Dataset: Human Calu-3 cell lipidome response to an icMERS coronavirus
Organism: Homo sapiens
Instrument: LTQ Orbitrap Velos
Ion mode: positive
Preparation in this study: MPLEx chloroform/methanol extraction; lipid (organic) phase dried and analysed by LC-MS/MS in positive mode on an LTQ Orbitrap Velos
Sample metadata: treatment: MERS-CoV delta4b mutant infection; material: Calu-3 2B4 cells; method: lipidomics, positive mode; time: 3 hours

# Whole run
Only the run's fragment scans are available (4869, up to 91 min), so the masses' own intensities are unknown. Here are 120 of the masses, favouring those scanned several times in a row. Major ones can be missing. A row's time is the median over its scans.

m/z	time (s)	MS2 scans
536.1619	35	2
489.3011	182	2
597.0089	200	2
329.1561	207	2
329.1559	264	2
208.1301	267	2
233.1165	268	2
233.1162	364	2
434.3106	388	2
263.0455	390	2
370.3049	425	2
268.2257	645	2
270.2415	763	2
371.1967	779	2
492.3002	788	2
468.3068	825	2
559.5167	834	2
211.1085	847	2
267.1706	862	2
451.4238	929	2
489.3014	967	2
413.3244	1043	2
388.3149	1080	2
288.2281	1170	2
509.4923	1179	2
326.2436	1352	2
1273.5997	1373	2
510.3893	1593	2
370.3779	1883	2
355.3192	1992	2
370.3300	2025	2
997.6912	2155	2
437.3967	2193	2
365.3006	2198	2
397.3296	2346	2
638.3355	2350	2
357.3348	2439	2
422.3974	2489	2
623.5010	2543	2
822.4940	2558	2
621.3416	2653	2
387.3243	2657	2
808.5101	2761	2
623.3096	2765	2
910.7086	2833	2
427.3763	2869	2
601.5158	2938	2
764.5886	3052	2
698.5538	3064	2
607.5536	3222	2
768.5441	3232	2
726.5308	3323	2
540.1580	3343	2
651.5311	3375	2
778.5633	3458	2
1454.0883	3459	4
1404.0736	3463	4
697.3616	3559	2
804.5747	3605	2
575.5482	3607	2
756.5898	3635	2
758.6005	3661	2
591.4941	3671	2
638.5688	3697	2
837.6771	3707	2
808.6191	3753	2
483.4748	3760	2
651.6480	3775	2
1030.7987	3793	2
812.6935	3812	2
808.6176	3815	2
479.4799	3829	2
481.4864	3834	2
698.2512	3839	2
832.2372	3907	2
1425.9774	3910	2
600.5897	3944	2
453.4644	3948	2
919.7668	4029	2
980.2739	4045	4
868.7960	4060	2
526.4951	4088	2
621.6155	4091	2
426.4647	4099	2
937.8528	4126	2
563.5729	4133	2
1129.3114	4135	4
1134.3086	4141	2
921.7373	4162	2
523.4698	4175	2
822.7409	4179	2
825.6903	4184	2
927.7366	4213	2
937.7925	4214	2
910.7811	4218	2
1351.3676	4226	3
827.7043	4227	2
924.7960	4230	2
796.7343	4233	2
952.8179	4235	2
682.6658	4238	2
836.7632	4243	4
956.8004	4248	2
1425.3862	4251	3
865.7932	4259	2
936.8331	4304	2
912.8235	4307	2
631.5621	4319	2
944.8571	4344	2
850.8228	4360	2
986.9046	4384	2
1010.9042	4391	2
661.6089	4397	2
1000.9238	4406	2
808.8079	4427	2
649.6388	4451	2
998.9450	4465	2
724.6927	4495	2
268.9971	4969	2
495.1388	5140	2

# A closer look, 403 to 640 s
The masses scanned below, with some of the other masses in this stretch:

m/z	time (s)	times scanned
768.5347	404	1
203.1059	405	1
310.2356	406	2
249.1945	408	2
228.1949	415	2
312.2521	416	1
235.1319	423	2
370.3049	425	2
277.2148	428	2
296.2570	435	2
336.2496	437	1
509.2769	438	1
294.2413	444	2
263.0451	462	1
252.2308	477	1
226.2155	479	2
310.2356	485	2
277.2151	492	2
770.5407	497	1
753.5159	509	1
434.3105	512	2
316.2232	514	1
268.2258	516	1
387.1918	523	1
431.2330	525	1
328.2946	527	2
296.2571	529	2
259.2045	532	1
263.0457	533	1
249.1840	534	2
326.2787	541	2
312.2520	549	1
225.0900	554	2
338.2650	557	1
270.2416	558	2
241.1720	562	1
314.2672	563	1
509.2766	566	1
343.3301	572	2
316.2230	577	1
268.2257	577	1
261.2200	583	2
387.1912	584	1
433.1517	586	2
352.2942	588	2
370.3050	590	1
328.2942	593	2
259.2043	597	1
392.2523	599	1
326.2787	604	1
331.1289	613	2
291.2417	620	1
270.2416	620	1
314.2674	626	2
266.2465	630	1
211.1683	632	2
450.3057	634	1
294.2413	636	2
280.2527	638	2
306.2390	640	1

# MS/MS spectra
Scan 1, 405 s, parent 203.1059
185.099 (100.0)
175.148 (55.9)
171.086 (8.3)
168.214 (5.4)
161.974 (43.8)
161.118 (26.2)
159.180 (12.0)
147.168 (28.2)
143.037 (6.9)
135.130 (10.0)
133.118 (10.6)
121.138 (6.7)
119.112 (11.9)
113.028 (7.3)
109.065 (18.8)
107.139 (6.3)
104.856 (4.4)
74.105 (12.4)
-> Composition C13H15O2+; not identified further. A better scan would help confirm this. Some main peaks are unassigned, so the spectrum may be mixed.

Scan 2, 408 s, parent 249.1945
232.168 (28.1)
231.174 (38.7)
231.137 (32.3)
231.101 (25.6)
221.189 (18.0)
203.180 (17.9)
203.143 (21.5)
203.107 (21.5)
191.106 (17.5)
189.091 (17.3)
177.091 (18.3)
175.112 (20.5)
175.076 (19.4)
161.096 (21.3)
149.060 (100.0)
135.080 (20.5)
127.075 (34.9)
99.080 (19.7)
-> Losses from the precursor: NH3 to 232.168. Small ions: 135.080 C9H11O+.

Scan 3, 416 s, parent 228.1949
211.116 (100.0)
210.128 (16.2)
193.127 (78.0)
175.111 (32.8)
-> Best ion formula, uncertain: C13H26NO2+. A better scan would help confirm this. Some main peaks are unassigned, so the spectrum may be mixed.

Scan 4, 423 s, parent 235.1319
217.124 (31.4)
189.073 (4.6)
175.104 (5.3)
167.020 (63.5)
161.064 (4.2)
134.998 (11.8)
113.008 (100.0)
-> Composition C14H19O3+; not identified further. A better scan would help confirm this. Some main peaks are unassigned, so the spectrum may be mixed.

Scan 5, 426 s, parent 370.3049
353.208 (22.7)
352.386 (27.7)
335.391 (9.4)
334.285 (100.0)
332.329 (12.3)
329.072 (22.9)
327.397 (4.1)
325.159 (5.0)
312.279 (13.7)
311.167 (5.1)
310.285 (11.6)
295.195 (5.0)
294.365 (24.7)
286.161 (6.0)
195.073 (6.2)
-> Losses from the precursor: 2 H2O to 334.285, C2H4O2 to 310.285.

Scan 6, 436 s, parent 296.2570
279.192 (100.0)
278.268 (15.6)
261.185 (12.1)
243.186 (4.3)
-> Composition C18H34NO2+; not identified further. A better scan would help confirm this. Some main peaks are unassigned, so the spectrum may be mixed.

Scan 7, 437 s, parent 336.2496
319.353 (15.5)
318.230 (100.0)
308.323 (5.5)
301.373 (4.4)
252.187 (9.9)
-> Best ion formula, uncertain: C18H35NNaO3+.

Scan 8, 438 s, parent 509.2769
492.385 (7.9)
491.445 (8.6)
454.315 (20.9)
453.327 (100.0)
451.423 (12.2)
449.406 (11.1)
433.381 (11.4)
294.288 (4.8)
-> Composition C29H43NaO4P+; not identified further. Another ion of the same compound would help confirm this.

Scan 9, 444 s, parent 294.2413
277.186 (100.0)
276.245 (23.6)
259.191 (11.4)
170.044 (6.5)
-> Composition C18H32NO2+; not identified further. A better scan would help confirm this. Some main peaks are unassigned, so the spectrum may be mixed.

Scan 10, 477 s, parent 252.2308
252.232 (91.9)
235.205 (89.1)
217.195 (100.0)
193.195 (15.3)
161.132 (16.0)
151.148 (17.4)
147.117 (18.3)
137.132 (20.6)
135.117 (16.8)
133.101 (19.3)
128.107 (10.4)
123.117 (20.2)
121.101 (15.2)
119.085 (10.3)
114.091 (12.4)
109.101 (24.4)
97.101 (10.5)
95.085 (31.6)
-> C16H30NO+; most likely C16H29NO as [M+H]+. No structure assigned. Class: Fatty Acyls.
Fragment ions: 95.085 C7H11+ | 97.101 C7H13+ | 109.101 C8H13+ | 114.091 C6H12NO+ | 119.085 C9H11+ | 121.101 C9H13+ | 123.117 C9H15+ | 128.107 C7H14NO+ | 133.101 C10H13+ | 135.117 C10H15+ | 137.132 C10H17+ | 151.148 C11H19+ | 193.195 C14H25+ (loss of C2H5NO) | 217.195 C16H25+ (loss of H2O + NH3) | 235.205 C16H27O+ (loss of NH3) | 252.232 C16H30NO+ (precursor)

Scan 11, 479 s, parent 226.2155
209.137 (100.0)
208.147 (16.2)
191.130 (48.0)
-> Composition C14H28NO+; not identified further. A better scan would help confirm this. Some main peaks are unassigned, so the spectrum may be mixed.

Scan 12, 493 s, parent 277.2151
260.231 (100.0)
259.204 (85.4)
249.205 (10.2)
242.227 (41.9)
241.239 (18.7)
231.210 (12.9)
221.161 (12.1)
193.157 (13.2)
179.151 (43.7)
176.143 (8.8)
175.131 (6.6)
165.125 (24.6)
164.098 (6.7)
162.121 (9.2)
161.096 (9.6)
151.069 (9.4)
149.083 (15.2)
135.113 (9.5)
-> Best ion formula, uncertain: C18H29O2+. Some main peaks are unassigned, so the spectrum may be mixed.

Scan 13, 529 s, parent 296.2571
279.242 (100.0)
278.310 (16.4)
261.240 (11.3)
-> Composition C18H34NO2+; not identified further. A better scan would help confirm this. Some main peaks are unassigned, so the spectrum may be mixed.

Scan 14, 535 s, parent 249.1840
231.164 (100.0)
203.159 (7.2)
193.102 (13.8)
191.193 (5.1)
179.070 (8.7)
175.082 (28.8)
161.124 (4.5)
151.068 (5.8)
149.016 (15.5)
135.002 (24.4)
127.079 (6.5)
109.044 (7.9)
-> Composition C16H25O2+; not identified further. A better scan would help confirm this. Some main peaks are unassigned, so the spectrum may be mixed.

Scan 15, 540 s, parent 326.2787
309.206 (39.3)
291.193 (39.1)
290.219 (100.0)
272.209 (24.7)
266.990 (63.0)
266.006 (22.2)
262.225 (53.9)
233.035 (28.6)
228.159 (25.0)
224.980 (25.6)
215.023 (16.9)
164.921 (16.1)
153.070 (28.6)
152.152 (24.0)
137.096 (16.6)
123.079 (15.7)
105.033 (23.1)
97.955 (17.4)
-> Not annotated.

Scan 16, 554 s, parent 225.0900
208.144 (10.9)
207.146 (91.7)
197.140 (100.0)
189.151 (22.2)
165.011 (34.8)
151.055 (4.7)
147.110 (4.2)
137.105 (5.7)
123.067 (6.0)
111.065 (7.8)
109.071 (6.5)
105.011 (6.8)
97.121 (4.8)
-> Composition C15H13O2+; not identified further. A better scan would help confirm this. Some main peaks are unassigned, so the spectrum may be mixed.

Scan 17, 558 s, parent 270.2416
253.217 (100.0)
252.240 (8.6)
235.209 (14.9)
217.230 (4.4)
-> Composition C16H32NO2+; not identified further. A better scan would help confirm this.
Fragment ions: 253.217 C16H29O2+ (loss of NH3)
Ranked candidates for C16H28O2 [M+NH4]+: 0.09 O=C1CCCCC=CCCCCCCCCCO1 | 0.03 Ambrettolide, O=C1CCCCCC=CCCCCCCCCO1 | 0.88 something else

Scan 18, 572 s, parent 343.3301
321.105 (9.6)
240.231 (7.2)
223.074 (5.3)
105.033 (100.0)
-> Best ion formula, uncertain: C20H43N2O2+.

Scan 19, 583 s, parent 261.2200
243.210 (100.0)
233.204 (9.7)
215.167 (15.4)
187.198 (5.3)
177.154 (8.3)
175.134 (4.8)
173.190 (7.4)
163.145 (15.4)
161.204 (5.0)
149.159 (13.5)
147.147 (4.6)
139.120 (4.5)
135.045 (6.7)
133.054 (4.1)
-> C18H29O+; most likely C18H28O as [M+H]+. No structure assigned.
Fragment ions: 173.190 C11H25O+ (loss of C7H4) | 243.210 C18H27+ (loss of H2O)

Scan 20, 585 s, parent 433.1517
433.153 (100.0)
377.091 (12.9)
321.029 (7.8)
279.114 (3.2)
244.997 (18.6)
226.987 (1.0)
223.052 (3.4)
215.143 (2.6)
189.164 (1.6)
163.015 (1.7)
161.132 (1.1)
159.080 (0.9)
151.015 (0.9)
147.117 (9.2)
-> Losses from the precursor: C4H8 to 377.091. Small ions: 161.132 C12H17+, 147.117 C11H15+. Tentative formulas, best first: C19H31O7P2+, score 0.42; C24H27NaO4P+, score 0.10.

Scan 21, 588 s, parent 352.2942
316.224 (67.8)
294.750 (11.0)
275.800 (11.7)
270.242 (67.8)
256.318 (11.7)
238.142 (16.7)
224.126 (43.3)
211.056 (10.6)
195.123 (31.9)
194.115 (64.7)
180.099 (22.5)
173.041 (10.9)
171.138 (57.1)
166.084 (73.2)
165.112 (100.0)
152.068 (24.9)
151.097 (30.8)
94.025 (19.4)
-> Best ion formula, uncertain: C20H38N3O2+. A better scan would help confirm this. Some main peaks are unassigned, so the spectrum may be mixed.

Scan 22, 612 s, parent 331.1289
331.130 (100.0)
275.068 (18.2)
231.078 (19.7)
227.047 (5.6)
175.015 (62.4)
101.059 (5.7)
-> Best ion formula, uncertain: C15H24O6P+.
Fragment ions: 101.059 C5H9O2+ | 175.015 C6H8O4P+ | 227.047 C10H12O4P+ | 231.078 C10H16O4P+ | 275.068 C11H16O6P+ (loss of C4H8) | 331.130 C15H24O6P+ (precursor)
Ranked candidates for C15H23O6P [M+H]+: 0.15 CCCCOP(=O)(OCC1(CO)COC1)Oc1ccccc1 (in silico) | 0.85 something else

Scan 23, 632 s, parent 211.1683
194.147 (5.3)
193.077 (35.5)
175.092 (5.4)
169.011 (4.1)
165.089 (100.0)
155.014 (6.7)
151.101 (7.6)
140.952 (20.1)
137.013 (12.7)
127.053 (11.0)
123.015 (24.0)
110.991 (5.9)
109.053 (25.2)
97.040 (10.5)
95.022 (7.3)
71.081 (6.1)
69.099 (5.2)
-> Best ion formula, uncertain: C13H23O2+. A better scan would help confirm this. Some main peaks are unassigned, so the spectrum may be mixed.

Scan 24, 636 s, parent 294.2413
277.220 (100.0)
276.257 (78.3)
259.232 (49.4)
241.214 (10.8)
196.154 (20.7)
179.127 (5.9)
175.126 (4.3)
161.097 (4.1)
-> Best ion formula, uncertain: C18H32NO2+. Some main peaks are unassigned, so the spectrum may be mixed.

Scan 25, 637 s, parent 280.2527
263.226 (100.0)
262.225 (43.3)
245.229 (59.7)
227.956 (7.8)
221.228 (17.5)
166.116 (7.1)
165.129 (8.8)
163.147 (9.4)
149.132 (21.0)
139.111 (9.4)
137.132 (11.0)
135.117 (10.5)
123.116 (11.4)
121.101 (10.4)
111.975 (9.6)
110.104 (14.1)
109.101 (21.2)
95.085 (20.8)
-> Unknown.

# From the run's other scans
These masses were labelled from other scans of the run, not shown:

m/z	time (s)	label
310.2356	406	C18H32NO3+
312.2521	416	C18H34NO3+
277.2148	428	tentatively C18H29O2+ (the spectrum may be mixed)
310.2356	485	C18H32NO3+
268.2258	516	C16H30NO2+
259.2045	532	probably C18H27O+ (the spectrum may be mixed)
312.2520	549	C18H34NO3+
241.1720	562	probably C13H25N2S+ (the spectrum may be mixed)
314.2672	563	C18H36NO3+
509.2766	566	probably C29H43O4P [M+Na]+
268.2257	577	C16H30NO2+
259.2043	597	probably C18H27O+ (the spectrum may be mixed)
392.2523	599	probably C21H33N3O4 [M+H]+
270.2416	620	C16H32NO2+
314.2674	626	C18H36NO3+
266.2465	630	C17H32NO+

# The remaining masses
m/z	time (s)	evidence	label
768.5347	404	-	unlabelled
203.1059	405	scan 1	probably C13H15O2+ (the spectrum may be mixed)
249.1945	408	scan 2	unlabelled
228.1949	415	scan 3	tentatively C13H26NO2+ (the spectrum may be mixed)
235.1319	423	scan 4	probably C14H19O3+ (the spectrum may be mixed)
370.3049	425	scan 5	unlabelled
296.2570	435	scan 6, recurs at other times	probably C18H34NO2+ (the spectrum may be mixed) (perhaps background, or a peak's tail)
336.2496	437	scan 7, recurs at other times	tentatively C18H35NNaO3+ (perhaps background, or a peak's tail)
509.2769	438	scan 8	probably C29H43NaO4P+
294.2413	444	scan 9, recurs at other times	probably C18H32NO2+ (the spectrum may be mixed) (perhaps background, or a peak's tail)
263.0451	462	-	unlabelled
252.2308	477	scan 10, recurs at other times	probably C16H29NO [M+H]+ (perhaps background, or a peak's tail)
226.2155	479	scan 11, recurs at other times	probably C14H28NO+ (the spectrum may be mixed) (perhaps background, or a peak's tail)
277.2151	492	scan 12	tentatively C18H29O2+ (the spectrum may be mixed)
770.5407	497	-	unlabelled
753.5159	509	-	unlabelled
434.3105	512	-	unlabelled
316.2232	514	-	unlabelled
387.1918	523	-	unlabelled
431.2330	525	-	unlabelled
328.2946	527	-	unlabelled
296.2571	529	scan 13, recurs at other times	probably C18H34NO2+ (the spectrum may be mixed) (perhaps background, or a peak's tail)
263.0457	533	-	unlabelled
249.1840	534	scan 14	probably C16H25O2+ (the spectrum may be mixed)
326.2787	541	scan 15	unlabelled
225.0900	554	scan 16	probably C15H13O2+ (the spectrum may be mixed)
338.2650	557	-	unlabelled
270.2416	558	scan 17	probably C16H32NO2+
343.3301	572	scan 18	tentatively C20H43N2O2+
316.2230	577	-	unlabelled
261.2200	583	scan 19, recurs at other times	probably C18H28O [M+H]+ (perhaps background, or a peak's tail)
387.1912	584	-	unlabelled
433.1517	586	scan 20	unlabelled
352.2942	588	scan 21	tentatively C20H38N3O2+ (the spectrum may be mixed)
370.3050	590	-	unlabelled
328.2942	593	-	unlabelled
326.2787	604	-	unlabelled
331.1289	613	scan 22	tentatively C15H24O6P+
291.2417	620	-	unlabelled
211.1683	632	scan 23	tentatively C13H23O2+ (the spectrum may be mixed)
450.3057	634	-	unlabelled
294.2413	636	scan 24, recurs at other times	tentatively C18H32NO2+ (the spectrum may be mixed) (perhaps background, or a peak's tail)
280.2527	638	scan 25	unlabelled
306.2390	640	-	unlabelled